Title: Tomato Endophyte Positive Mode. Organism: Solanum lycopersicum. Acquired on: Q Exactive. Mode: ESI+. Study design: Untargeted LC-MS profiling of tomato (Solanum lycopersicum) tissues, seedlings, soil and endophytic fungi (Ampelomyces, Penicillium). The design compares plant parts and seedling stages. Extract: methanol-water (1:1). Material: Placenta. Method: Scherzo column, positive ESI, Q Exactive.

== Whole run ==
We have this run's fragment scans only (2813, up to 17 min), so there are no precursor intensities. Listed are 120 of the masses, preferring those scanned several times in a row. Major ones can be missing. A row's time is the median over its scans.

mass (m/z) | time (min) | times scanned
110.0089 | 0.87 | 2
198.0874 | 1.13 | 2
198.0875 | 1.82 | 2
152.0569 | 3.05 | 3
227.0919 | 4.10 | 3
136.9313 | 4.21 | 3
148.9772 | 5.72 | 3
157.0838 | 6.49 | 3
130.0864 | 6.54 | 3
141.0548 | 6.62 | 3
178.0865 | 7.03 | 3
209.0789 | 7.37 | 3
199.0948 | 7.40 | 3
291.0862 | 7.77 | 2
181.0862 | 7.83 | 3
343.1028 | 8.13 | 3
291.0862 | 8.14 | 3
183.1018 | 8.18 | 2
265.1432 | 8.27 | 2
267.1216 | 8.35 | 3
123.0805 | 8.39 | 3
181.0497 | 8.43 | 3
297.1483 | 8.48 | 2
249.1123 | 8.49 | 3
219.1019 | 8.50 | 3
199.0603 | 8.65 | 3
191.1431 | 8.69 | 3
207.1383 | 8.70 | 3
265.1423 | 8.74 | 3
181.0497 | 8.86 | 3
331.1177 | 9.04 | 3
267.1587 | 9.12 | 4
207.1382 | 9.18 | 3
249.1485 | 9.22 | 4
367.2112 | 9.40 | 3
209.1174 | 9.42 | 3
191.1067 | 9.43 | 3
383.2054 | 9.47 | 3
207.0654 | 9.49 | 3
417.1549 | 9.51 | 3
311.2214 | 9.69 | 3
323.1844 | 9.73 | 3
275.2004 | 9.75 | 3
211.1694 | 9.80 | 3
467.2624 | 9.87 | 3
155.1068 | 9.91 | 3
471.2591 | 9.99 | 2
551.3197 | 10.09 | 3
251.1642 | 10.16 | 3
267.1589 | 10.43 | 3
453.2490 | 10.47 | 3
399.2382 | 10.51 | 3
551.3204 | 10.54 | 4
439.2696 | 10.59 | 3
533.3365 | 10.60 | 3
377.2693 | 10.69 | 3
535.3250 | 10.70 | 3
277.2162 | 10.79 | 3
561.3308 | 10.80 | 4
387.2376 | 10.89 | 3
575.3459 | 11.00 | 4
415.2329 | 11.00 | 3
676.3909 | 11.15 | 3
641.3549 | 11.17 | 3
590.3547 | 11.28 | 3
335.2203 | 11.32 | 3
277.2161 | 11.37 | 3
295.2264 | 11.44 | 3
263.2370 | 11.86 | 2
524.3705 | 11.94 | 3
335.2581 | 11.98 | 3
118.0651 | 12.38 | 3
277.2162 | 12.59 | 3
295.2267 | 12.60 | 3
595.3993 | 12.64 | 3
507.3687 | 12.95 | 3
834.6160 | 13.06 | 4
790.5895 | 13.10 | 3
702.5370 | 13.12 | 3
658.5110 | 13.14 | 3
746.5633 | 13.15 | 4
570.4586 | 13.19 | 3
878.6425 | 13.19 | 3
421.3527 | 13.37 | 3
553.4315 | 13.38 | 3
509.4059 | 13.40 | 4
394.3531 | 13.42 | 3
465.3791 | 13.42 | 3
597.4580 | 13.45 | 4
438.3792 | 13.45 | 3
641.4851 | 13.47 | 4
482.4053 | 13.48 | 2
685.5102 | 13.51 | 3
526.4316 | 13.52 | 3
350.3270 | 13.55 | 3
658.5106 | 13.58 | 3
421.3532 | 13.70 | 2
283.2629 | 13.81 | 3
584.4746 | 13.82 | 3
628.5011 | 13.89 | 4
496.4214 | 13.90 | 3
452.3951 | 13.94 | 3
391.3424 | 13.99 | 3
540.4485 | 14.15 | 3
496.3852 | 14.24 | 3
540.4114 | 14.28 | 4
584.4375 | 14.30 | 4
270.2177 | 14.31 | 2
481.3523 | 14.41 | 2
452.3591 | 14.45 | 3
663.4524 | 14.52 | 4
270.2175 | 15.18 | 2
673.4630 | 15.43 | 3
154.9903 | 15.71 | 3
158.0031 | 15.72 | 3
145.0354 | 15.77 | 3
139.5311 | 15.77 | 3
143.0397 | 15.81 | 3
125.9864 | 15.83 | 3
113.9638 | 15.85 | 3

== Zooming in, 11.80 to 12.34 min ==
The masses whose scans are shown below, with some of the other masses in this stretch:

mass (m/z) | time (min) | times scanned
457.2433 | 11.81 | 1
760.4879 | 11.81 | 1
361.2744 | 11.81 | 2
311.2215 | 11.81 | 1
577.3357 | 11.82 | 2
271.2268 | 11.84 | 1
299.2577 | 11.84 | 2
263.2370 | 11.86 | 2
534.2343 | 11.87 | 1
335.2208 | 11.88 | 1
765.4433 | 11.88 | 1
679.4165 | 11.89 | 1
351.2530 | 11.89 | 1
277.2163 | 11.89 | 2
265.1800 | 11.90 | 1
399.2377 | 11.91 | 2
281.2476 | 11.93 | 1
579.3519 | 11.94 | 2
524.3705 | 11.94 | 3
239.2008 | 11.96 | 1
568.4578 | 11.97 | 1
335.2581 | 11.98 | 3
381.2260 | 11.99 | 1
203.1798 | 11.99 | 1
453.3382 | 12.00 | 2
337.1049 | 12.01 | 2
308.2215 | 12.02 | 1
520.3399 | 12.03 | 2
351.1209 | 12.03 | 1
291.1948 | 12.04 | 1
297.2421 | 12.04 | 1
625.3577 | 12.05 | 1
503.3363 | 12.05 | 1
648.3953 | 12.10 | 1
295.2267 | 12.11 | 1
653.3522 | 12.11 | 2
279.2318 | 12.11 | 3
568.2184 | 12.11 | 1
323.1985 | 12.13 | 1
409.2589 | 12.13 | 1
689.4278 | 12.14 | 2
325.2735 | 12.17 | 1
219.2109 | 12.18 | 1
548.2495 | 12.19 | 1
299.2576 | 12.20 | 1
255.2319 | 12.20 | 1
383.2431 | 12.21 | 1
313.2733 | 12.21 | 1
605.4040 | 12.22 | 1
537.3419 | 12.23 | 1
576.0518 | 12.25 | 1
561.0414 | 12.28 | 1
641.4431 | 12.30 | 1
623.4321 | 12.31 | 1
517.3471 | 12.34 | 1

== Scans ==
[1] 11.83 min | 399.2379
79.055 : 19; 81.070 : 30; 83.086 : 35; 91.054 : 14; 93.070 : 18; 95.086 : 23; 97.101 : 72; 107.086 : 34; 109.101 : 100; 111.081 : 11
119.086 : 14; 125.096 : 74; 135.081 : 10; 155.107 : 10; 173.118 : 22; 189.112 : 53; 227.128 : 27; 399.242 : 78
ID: Tentative formulas, best first: C21H35O7+ 0.89. If C21H35O7+: peaks explained: 227.128 C12H19O4+, 189.112 C9H17O4+, 173.118 C9H17O3+, 155.107 C9H15O2+, 135.081 C9H11O+, 125.096 C8H13O+, 119.086 C9H11+, 111.081 C7H11O+, 109.101 C8H13+, 107.086 C8H11+, 97.101 C7H13+, 95.086 C7H11+, 93.070 C7H9+, 91.054 C7H7+, 83.086 C6H11+, 81.070 C6H9+, 79.055 C6H7+. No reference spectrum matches. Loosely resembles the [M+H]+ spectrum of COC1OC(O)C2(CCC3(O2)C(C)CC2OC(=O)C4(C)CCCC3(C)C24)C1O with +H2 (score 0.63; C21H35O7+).

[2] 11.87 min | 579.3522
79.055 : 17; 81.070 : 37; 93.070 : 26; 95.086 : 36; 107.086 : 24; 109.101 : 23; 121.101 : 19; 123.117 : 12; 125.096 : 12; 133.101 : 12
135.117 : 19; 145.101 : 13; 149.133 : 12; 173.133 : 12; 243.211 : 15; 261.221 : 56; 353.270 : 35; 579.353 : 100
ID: Tentative formulas, best first: C32H51O9+ 0.74. If C32H51O9+: assigned product ions: 353.270 C21H37O4+, 261.221 C18H29O+, 243.211 C18H27+, 173.133 C13H17+, 149.133 C11H17+, 145.101 C11H13+, 135.117 C10H15+, 133.101 C10H13+, 125.096 C8H13O+, 123.117 C9H15+, 121.101 C9H13+, 109.101 C8H13+, 107.086 C8H11+, 95.086 C7H11+, 93.070 C7H9+, 81.070 C6H9+, 79.055 C6H7+. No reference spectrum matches.

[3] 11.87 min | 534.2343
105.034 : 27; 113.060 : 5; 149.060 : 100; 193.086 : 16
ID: Likely formula C27H32O10 ([M+NH4]+, ion C27H36NO10+). Confidence 0.94. Likely class: Benzene and substituted derivatives.
Annotated peaks:
105.034 C7H5O+
113.060 C6H9O2+
149.060 C9H9O2+
193.086 C11H13O3+
Ranked candidates for C27H32O10 [M+NH4]+:
O=C(CCCC(=O)OCCOCCOC(=O)c1ccccc1)OCCOCCOC(=O)c1ccccc1 (in silico), p=0.17
CC(CC(=O)OCCOCCOC(=O)c1ccccc1)C(=O)OCCOCCOC(=O)c1ccccc1 (in silico), p=0.03
something else, p=0.80

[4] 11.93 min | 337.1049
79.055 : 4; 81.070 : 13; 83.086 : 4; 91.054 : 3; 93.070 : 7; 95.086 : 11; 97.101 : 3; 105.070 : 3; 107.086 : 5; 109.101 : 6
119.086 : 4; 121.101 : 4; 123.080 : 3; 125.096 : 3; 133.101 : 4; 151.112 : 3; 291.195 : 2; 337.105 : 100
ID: Likely formula C18H18O5 ([M+Na]+, ion C18H18NaO5+). Confidence 0.77.
Annotated peaks:
79.055 C6H7+
81.070 C6H9+
83.086 C6H11+
91.054 C7H7+
93.070 C7H9+
95.086 C7H11+
97.101 C7H13+
105.070 C8H9+
107.086 C8H11+
109.101 C8H13+
119.086 C9H11+
121.101 C9H13+
123.080 C8H11O+
125.096 C8H13O+
133.101 C10H13+
151.112 C10H15O+ (loss of C8H3NaO4)
337.105 C18H18NaO5+ (precursor)

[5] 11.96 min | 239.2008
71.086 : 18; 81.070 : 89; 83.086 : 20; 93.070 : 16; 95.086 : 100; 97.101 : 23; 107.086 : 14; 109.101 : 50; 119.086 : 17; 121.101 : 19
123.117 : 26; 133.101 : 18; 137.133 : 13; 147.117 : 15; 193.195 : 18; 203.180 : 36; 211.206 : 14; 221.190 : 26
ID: Ion formula C15H27O2+; adduct and structure open. Confidence 1.00.
Annotated peaks:
71.086 C5H11+ (loss of C10H16O2)
81.070 C6H9+ (loss of C9H18O2)
83.086 C6H11+ (loss of C9H16O2)
93.070 C7H9+ (loss of C8H18O2)
95.086 C7H11+ (loss of C8H16O2)
97.101 C7H13+ (loss of C8H14O2)
107.086 C8H11+ (loss of C7H16O2)
109.101 C8H13+ (loss of C7H14O2)
119.086 C9H11+
121.101 C9H13+ (loss of C6H14O2)
123.117 C9H15+ (loss of C6H12O2)
137.133 C10H17+ (loss of C5H10O2)
193.195 C14H25+ (loss of CH2O2)
203.180 C15H23+ (loss of 2 H2O)
211.206 C14H27O+ (loss of CO)
221.190 C15H25O+ (loss of H2O)

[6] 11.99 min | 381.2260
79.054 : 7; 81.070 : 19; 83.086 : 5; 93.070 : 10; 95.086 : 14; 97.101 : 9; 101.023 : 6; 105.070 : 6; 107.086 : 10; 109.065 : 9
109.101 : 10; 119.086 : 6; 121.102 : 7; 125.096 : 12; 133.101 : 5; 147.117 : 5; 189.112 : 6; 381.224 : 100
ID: Ion formula probably C19H34NaO6+. This ion alone may not settle the call. Confidence 0.56.
Annotated peaks:
79.054 C6H7+
81.070 C6H9+
83.086 C6H11+
93.070 C7H9+
95.086 C7H11+
97.101 C7H13+
101.023 C4H5O3+
105.070 C8H9+
107.086 C8H11+
109.065 C7H9O+
109.101 C8H13+
119.086 C9H11+
121.102 C9H13+
125.096 C8H13O+
133.101 C10H13+
147.117 C11H15+
189.112 C9H17O4+ (loss of C10H17NaO2)
381.224 C19H34NaO6+ (precursor)

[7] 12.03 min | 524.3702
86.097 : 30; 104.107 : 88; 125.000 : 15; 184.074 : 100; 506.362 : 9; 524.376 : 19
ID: [M+H]+ of LPC 18:0, C26H54NO7P (rule-based lipid annotation).
Annotated peaks:
86.097 C5H12N+
104.107 C5H14NO+
125.000 C2H6O4P+
184.074 C5H15NO4P+
506.362 C26H53NO6P+ (loss of H2O)
524.376 C26H55NO7P+ (precursor)

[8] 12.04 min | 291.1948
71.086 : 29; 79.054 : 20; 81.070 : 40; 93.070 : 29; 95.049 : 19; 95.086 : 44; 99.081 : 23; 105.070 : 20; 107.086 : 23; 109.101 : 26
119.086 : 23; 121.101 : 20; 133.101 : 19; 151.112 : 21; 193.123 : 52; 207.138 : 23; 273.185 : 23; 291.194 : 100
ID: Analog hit: FA 18:3;O2 | [M+H-H2O]+ | delta -2.0157 | -H2. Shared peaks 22, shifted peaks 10. Ion formula C18H27O3+. Treat the relationship as a lead only.
Annotated peaks:
79.054 C6H7+
81.070 C6H9+
93.070 C7H9+ (loss of C11H18O3)
95.049 C6H7O+ (loss of C12H20O2)
95.086 C7H11+ (loss of C11H16O3)
105.070 C8H9+ (loss of C10H18O3)
107.086 C8H11+ (loss of C10H16O3)
109.101 C8H13+ (loss of C10H14O3)
119.086 C9H11+ (loss of C9H16O3)
121.101 C9H13+ (loss of C9H14O3)
133.101 C10H13+ (loss of C8H14O3)
151.112 C10H15O+ (loss of C8H12O2)
273.185 C18H25O2+ (loss of H2O)
291.194 C18H27O3+ (precursor)

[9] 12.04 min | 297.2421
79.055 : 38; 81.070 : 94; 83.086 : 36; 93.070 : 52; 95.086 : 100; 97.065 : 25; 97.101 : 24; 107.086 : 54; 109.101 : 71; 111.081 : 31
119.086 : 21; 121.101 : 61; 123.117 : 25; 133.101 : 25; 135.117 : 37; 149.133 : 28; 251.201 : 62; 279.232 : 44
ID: Ion formula C18H33O3+; adduct and structure open. Confidence 1.00.
Annotated peaks:
79.055 C6H7+
81.070 C6H9+
83.086 C6H11+
93.070 C7H9+
95.086 C7H11+
97.065 C6H9O+
97.101 C7H13+
107.086 C8H11+ (loss of C10H22O3)
109.101 C8H13+ (loss of C10H20O3)
111.081 C7H11O+ (loss of C11H22O2)
119.086 C9H11+
121.101 C9H13+ (loss of C9H20O3)
123.117 C9H15+ (loss of C9H18O3)
133.101 C10H13+
135.117 C10H15+ (loss of C8H18O3)
149.133 C11H17+ (loss of C7H16O3)
251.201 C16H27O2+ (loss of C2H6O)
279.232 C18H31O2+ (loss of H2O)

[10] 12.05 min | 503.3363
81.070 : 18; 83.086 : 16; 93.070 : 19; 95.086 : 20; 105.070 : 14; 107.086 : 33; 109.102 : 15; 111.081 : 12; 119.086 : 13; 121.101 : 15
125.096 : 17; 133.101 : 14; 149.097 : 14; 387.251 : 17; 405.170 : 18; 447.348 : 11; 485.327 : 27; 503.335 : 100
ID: Ion formula C30H47O6+; adduct and structure open. Confidence 1.00.
Annotated peaks:
81.070 C6H9+
83.086 C6H11+
93.070 C7H9+
95.086 C7H11+
105.070 C8H9+
107.086 C8H11+
109.102 C8H13+
111.081 C7H11O+
119.086 C9H11+
121.101 C9H13+
125.096 C8H13O+
133.101 C10H13+
149.097 C10H13O+
447.348 C28H47O4+ (loss of C2O2)
485.327 C30H45O5+ (loss of H2O)
503.335 C30H47O6+ (precursor)

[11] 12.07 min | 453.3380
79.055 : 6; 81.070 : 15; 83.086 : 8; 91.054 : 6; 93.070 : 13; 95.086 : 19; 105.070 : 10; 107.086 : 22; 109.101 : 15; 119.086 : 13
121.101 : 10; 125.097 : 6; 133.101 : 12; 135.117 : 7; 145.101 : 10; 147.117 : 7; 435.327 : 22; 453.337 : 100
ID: Ion formula C30H45O3+; adduct and structure open. Confidence 1.00.
Annotated peaks:
79.055 C6H7+
81.070 C6H9+
83.086 C6H11+
91.054 C7H7+
93.070 C7H9+
95.086 C7H11+
105.070 C8H9+
107.086 C8H11+
109.101 C8H13+
119.086 C9H11+
121.101 C9H13+
125.097 C8H13O+
133.101 C10H13+
135.117 C10H15+
145.101 C11H13+
147.117 C11H15+
435.327 C30H43O2+ (loss of H2O)
453.337 C30H45O3+ (precursor)

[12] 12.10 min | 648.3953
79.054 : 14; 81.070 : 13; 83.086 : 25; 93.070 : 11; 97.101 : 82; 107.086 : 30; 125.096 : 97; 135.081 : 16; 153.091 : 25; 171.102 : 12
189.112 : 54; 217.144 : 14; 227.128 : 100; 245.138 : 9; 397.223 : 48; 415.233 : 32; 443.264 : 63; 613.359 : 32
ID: Likely formula C32H54O12 ([M+NH4]+, ion C32H58NO12+). Confidence 0.92.
Annotated peaks:
79.054 C6H7+
81.070 C6H9+
83.086 C6H11+
93.070 C7H9+
97.101 C7H13+
107.086 C8H11+
125.096 C8H13O+
135.081 C9H11O+
153.091 C9H13O2+
171.102 C9H15O3+
189.112 C9H17O4+
217.144 C11H21O4+
227.128 C12H19O4+
245.138 C12H21O5+
397.223 C21H33O7+
415.233 C21H35O8+
443.264 C23H39O8+
613.359 C32H53O11+ (loss of H2O + NH3)

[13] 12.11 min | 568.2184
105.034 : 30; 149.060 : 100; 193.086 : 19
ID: Likely formula C30H30O10 ([M+NH4]+, ion C30H34NO10+). Confidence 0.99.
Annotated peaks:
105.034 C7H5O+
149.060 C9H9O2+
193.086 C11H13O3+
Ranked candidates for C30H30O10 [M+NH4]+:
O=C(OCCOCCOC(=O)c1ccccc1C(=O)OCCOCCOC(=O)c1ccccc1)c1ccccc1 (in silico), p=0.19
something else, p=0.81

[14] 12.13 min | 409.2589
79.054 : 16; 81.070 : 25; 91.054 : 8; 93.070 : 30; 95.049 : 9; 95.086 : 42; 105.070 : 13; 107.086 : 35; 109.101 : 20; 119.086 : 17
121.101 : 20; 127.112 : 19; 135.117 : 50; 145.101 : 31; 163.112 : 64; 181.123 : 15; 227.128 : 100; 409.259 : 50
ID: Best formula C23H36O6 as [M+H]+; not identified further.
Annotated peaks:
79.054 C6H7+
81.070 C6H9+
91.054 C7H7+
93.070 C7H9+
95.049 C6H7O+
95.086 C7H11+
105.070 C8H9+
107.086 C8H11+
109.101 C8H13+
119.086 C9H11+
121.101 C9H13+
127.112 C8H15O+
135.117 C10H15+
145.101 C11H13+
163.112 C11H15O+
181.123 C11H17O2+
227.128 C12H19O4+ (loss of C11H18O2)
409.259 C23H37O6+ (precursor)

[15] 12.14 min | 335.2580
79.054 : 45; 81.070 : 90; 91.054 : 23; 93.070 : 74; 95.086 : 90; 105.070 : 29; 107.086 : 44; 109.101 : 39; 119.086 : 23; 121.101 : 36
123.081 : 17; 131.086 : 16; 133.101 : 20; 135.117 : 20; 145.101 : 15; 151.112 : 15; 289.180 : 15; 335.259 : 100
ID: A weak lead: MG 18:3, C21H36O4, [M+H-H2O]+. Confidence 0.68.
Annotated peaks:
79.054 C6H7+
81.070 C6H9+
91.054 C7H7+
93.070 C7H9+
95.086 C7H11+
105.070 C8H9+
107.086 C8H11+
109.101 C8H13+
119.086 C9H11+
121.101 C9H13+
123.081 C8H11O+
131.086 C10H11+
133.101 C10H13+
135.117 C10H15+
145.101 C11H13+ (loss of C10H22O3)
151.112 C10H15O+ (loss of C11H20O2)
335.259 C21H35O3+ (precursor)

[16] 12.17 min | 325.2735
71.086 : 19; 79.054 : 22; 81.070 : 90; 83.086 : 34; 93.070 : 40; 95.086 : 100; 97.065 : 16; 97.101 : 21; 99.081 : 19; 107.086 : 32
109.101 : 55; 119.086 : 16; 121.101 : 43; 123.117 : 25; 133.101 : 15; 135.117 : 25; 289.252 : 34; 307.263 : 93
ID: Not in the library, but it fragments like FA 20:2 offset by +15.9949 = +O. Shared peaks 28, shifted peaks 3. Likely C20H36O3, observed as [M+H]+. Most simply an extra oxygen (hydroxylated or oxidized form), position undetermined. The link is tentative.
Annotated peaks:
79.054 C6H7+
81.070 C6H9+
83.086 C6H11+
93.070 C7H9+
95.086 C7H11+
97.065 C6H9O+
97.101 C7H13+
99.081 C6H11O+
107.086 C8H11+
109.101 C8H13+
119.086 C9H11+
121.101 C9H13+
123.117 C9H15+
133.101 C10H13+
135.117 C10H15+ (loss of C10H22O3)
289.252 C20H33O+ (loss of 2 H2O)
307.263 C20H35O2+ (loss of H2O)

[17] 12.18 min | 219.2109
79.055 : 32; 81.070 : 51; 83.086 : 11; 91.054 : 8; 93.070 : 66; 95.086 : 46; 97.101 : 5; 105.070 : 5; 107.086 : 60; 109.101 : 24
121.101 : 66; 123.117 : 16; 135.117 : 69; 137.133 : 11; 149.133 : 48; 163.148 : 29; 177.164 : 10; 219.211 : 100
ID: Ion formula C16H27+; adduct and structure open. Confidence 1.00.
Annotated peaks:
79.055 C6H7+ (loss of C10H20)
81.070 C6H9+ (loss of C10H18)
83.086 C6H11+ (loss of C10H16)
91.054 C7H7+ (loss of C9H20)
93.070 C7H9+ (loss of C9H18)
95.086 C7H11+ (loss of C9H16)
97.101 C7H13+ (loss of C9H14)
105.070 C8H9+ (loss of C8H18)
107.086 C8H11+ (loss of C8H16)
109.101 C8H13+ (loss of C8H14)
121.101 C9H13+ (loss of C7H14)
123.117 C9H15+ (loss of C7H12)
135.117 C10H15+ (loss of C6H12)
137.133 C10H17+ (loss of C6H10)
149.133 C11H17+ (loss of C5H10)
163.148 C12H19+ (loss of C4H8)
177.164 C13H21+ (loss of C3H6)
219.211 C16H27+ (precursor)

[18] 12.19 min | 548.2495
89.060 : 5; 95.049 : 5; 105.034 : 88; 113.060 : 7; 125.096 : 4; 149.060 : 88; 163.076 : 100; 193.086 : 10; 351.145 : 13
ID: Likely formula C28H34O10 ([M+NH4]+, ion C28H38NO10+). Confidence 0.95. Likely class: Benzene and substituted derivatives.
Annotated peaks:
89.060 C4H9O2+
95.049 C6H7O+
105.034 C7H5O+
113.060 C6H9O2+
125.096 C8H13O+
149.060 C9H9O2+
163.076 C10H11O2+
193.086 C11H13O3+
351.145 C18H23O7+ (loss of C10H15NO3)

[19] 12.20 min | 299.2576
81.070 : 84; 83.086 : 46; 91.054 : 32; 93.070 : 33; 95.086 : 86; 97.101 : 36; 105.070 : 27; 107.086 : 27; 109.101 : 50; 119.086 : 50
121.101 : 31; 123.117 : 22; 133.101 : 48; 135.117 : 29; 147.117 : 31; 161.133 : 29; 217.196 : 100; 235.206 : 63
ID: Ion formula C18H35O3+; adduct and structure open. Confidence 1.00. Likely class: Fatty Acyls.
Annotated peaks:
81.070 C6H9+
83.086 C6H11+
91.054 C7H7+
93.070 C7H9+
95.086 C7H11+
97.101 C7H13+
105.070 C8H9+
107.086 C8H11+
109.101 C8H13+ (loss of C10H22O3)
119.086 C9H11+
121.101 C9H13+
123.117 C9H15+ (loss of C9H20O3)
133.101 C10H13+
135.117 C10H15+
147.117 C11H15+
161.133 C12H17+
217.196 C16H25+
235.206 C16H27O+

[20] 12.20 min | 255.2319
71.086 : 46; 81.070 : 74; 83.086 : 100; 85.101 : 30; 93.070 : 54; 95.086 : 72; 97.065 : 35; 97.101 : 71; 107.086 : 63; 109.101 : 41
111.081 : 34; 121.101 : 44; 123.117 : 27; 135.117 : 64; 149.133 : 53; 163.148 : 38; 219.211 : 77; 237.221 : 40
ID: Ion formula C16H31O2+; adduct and structure open. Confidence 1.00. Likely class: Fatty Acyls.
Annotated peaks:
71.086 C5H11+ (loss of C11H20O2)
81.070 C6H9+ (loss of C10H22O2)
83.086 C6H11+ (loss of C10H20O2)
85.101 C6H13+ (loss of C10H18O2)
93.070 C7H9+
95.086 C7H11+ (loss of C9H20O2)
97.065 C6H9O+ (loss of C10H22O)
97.101 C7H13+ (loss of C9H18O2)
107.086 C8H11+
109.101 C8H13+ (loss of C8H18O2)
111.081 C7H11O+ (loss of C9H20O)
121.101 C9H13+
123.117 C9H15+ (loss of C7H16O2)
135.117 C10H15+
219.211 C16H27+ (loss of 2 H2O)
237.221 C16H29O+ (loss of H2O)

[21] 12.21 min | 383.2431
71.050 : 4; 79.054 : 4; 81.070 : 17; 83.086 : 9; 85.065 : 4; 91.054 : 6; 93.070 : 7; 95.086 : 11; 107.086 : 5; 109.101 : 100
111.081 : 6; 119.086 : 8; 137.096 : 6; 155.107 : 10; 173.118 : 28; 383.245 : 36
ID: Ion formula probably C21H35O6+. Confidence 0.73.
Annotated peaks:
71.050 C4H7O+
79.054 C6H7+
81.070 C6H9+
83.086 C6H11+
85.065 C5H9O+
91.054 C7H7+
93.070 C7H9+
95.086 C7H11+
107.086 C8H11+
109.101 C8H13+
111.081 C7H11O+
119.086 C9H11+
137.096 C9H13O+
155.107 C9H15O2+
173.118 C9H17O3+
383.245 C21H35O6+ (precursor)

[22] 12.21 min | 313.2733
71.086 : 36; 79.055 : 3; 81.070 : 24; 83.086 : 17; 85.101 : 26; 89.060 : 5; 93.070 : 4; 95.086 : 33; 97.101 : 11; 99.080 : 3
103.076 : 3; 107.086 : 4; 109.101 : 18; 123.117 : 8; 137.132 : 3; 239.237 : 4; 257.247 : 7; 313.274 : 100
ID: Likely the lipid MG 16:0 (C19H38O4, [M+H-H2O]+). Confidence 0.78.
Annotated peaks:
71.086 C5H11+
79.055 C6H7+
81.070 C6H9+
83.086 C6H11+
85.101 C6H13+
93.070 C7H9+
95.086 C7H11+
97.101 C7H13+
99.080 C6H11O+
103.076 C5H11O2+
107.086 C8H11+
109.101 C8H13+
123.117 C9H15+ (loss of C10H22O3)
137.132 C10H17+ (loss of C9H20O3)
239.237 C16H31O+ (loss of C3H6O2)
257.247 C16H33O2+ (loss of C3H4O)
313.274 C19H37O3+ (precursor)

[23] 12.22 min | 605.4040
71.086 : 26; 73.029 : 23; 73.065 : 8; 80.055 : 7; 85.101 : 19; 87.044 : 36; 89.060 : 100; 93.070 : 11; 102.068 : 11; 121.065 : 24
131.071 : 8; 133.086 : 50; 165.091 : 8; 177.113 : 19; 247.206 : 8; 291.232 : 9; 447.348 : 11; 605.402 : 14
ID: Ion formula probably C35H57O8+. This spectrum alone may not be enough to confirm it. Confidence 0.58.
Annotated peaks:
71.086 C5H11+
73.029 C3H5O2+
73.065 C4H9O+
85.101 C6H13+
87.044 C4H7O2+
93.070 C7H9+
121.065 C8H9O+
131.071 C6H11O3+
165.091 C10H13O2+
247.206 C17H27O+
291.232 C19H31O2+
447.348 C28H47O4+ (loss of C7H10O4)
605.402 C35H57O8+ (precursor)

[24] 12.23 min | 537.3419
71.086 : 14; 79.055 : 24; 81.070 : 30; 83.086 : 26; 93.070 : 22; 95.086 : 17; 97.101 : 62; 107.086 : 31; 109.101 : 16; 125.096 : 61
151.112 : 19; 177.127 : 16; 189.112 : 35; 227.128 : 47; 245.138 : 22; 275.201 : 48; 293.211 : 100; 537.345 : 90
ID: Ion formula probably C30H49O8+. A better scan would help confirm this. Confidence 0.87.
Annotated peaks:
71.086 C5H11+
79.055 C6H7+
81.070 C6H9+
83.086 C6H11+
93.070 C7H9+
95.086 C7H11+
97.101 C7H13+
107.086 C8H11+
109.101 C8H13+
125.096 C8H13O+
151.112 C10H15O+
177.127 C12H17O+
189.112 C9H17O4+
227.128 C12H19O4+
245.138 C12H21O5+
275.201 C18H27O2+
293.211 C18H29O3+
537.345 C30H49O8+ (precursor)

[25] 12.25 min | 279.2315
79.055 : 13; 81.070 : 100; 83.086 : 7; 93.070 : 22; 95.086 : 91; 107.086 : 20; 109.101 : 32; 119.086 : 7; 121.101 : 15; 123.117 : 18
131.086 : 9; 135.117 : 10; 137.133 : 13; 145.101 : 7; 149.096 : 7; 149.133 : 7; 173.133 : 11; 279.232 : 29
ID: Likely the lipid FA 18:3 (C18H30O2, [M+H]+). Confidence 0.83.
Annotated peaks:
79.055 C6H7+
81.070 C6H9+ (loss of C12H22O2)
83.086 C6H11+ (loss of C12H20O2)
93.070 C7H9+ (loss of C11H22O2)
95.086 C7H11+ (loss of C11H20O2)
107.086 C8H11+ (loss of C10H20O2)
109.101 C8H13+ (loss of C10H18O2)
119.086 C9H11+ (loss of C9H20O2)
121.101 C9H13+ (loss of C9H18O2)
123.117 C9H15+ (loss of C9H16O2)
131.086 C10H11+
135.117 C10H15+ (loss of C8H16O2)
137.133 C10H17+ (loss of C8H14O2)
145.101 C11H13+
149.096 C10H13O+ (loss of C8H18O)
149.133 C11H17+ (loss of C7H14O2)
279.232 C18H31O2+ (precursor)

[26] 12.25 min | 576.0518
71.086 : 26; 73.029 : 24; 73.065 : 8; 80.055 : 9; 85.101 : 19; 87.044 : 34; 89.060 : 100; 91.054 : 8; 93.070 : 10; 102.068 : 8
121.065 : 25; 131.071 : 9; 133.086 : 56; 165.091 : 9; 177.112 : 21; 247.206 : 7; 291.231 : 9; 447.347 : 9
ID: Low-mass fragments fit 133.086 C6H13O3+, 131.071 C6H11O3+, 121.065 C8H9O+, 93.070 C7H9+, 91.054 C7H7+, 89.060 C4H9O2+, 87.044 C4H7O2+, 85.101 C6H13+, 73.065 C4H9O+, 73.029 C3H5O2+, 71.086 C5H11+. Often a marker: 133.086 (polyethylene glycol unit), 89.060 (polyethylene glycol unit); isomers are possible. Tentative formulas, best first: C17H24NO17P2+ 0.27. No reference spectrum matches.

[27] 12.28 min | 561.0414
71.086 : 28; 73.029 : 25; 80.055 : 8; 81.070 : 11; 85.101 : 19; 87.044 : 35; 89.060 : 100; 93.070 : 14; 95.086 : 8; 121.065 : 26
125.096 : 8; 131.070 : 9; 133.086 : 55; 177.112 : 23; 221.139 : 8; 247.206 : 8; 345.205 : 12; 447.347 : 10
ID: Low-mass fragments fit 133.086 C6H13O3+, 131.070 C6H11O3+, 125.096 C8H13O+, 121.065 C8H9O+, 95.086 C7H11+, 93.070 C7H9+, 89.060 C4H9O2+, 87.044 C4H7O2+, 85.101 C6H13+, 81.070 C6H9+, 73.029 C3H5O2+, 71.086 C5H11+. Often a marker: 133.086 (polyethylene glycol unit), 89.060 (polyethylene glycol unit); isomers are possible. No confident formula. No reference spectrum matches.

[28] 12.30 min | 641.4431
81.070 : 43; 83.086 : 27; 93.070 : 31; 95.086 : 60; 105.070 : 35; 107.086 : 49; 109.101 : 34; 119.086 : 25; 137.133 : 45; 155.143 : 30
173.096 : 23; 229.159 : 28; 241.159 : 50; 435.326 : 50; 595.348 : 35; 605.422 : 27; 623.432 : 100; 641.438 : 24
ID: Ion formula probably C39H61O7+. This ion alone may not settle the call. Confidence 0.73.
Annotated peaks:
81.070 C6H9+
83.086 C6H11+
93.070 C7H9+
95.086 C7H11+
105.070 C8H9+
107.086 C8H11+
109.101 C8H13+
119.086 C9H11+
137.133 C10H17+
155.143 C10H19O+
173.096 C12H13O+
229.159 C16H21O+
241.159 C17H21O+
435.326 C30H43O2+
605.422 C39H57O5+ (loss of 2 H2O)
623.432 C39H59O6+ (loss of H2O)
641.438 C39H61O7+ (precursor)

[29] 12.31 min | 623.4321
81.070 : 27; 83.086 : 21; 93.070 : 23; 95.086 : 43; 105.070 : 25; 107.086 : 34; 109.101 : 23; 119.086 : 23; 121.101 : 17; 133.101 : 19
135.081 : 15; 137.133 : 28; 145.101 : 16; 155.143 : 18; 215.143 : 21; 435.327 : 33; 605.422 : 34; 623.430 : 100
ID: Ion formula C39H59O6+; adduct and structure open. Confidence 0.96.
Annotated peaks:
81.070 C6H9+
83.086 C6H11+
93.070 C7H9+
95.086 C7H11+
105.070 C8H9+
107.086 C8H11+
109.101 C8H13+
119.086 C9H11+
121.101 C9H13+
133.101 C10H13+
135.081 C9H11O+
137.133 C10H17+
145.101 C11H13+
155.143 C10H19O+
215.143 C15H19O+
435.327 C30H43O2+ (loss of C9H16O4)
605.422 C39H57O5+ (loss of H2O)
623.430 C39H59O6+ (precursor)

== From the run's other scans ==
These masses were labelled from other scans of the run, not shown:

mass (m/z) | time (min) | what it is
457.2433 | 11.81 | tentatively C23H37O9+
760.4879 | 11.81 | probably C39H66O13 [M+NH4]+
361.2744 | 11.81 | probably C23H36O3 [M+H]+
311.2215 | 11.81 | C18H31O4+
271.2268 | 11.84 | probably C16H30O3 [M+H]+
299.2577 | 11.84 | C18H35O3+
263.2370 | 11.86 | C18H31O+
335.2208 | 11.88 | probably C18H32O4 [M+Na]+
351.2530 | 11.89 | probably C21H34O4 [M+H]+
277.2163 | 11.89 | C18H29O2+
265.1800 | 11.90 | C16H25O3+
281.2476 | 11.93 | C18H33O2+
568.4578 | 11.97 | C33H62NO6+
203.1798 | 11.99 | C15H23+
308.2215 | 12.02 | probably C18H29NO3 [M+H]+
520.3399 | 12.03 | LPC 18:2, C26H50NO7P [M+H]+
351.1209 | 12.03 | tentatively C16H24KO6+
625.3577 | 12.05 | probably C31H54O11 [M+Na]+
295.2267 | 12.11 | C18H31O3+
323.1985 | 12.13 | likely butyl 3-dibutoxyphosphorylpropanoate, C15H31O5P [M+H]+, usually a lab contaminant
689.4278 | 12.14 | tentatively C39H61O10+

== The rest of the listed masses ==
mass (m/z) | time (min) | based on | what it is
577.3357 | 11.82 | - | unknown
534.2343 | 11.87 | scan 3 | probably C27H32O10 [M+NH4]+
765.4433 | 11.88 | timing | probably [M+Na]+ of the molecule that gives 760.4879 (C39H66O13)
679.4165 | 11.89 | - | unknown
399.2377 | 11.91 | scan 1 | unknown
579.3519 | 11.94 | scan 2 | unknown
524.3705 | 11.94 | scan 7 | LPC 18:0, C26H54NO7P [M+H]+
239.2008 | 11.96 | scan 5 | C15H27O2+
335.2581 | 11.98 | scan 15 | tentatively MG 18:3, C21H36O4 [M+H-H2O]+
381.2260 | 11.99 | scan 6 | tentatively C19H34NaO6+
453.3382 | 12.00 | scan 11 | C30H45O3+
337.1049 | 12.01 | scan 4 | probably C18H18O5 [M+Na]+
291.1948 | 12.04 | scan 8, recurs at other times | C18H27O3+ (perhaps background, or a peak's tail)
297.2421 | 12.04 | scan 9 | C18H33O3+
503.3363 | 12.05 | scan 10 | C30H47O6+
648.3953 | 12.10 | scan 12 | probably C32H54O12 [M+NH4]+
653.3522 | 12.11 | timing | probably [M+Na]+ of the molecule that gives 648.3953 (C32H54O12)
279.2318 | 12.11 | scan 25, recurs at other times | likely FA 18:3, C18H30O2 [M+H]+ (perhaps background, or a peak's tail)
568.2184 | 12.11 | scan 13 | probably C30H30O10 [M+NH4]+
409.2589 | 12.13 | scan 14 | probably C23H36O6 [M+H]+
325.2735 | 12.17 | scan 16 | probably C20H36O3 [M+H]+
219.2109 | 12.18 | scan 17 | C16H27+
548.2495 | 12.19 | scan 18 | probably C28H34O10 [M+NH4]+
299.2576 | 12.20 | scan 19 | C18H35O3+
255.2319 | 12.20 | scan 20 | C16H31O2+
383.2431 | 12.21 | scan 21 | tentatively C21H35O6+
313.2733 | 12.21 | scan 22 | likely MG 16:0, C19H38O4 [M+H-H2O]+
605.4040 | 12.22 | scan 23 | tentatively C35H57O8+
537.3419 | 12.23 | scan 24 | tentatively C30H49O8+
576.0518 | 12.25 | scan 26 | unknown
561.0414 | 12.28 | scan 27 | unknown
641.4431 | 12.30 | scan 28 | tentatively C39H61O7+
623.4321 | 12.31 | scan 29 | C39H59O6+
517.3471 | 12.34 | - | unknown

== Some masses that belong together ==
- At 11.81 min, 2 masses probably come from one molecule, C39H66O13: 760.4879 [M+NH4]+ and 765.4433 [M+Na]+.
- At 12.10 min, 2 masses probably come from one molecule, C32H54O12: 648.3953 [M+NH4]+ and 653.3522 [M+Na]+.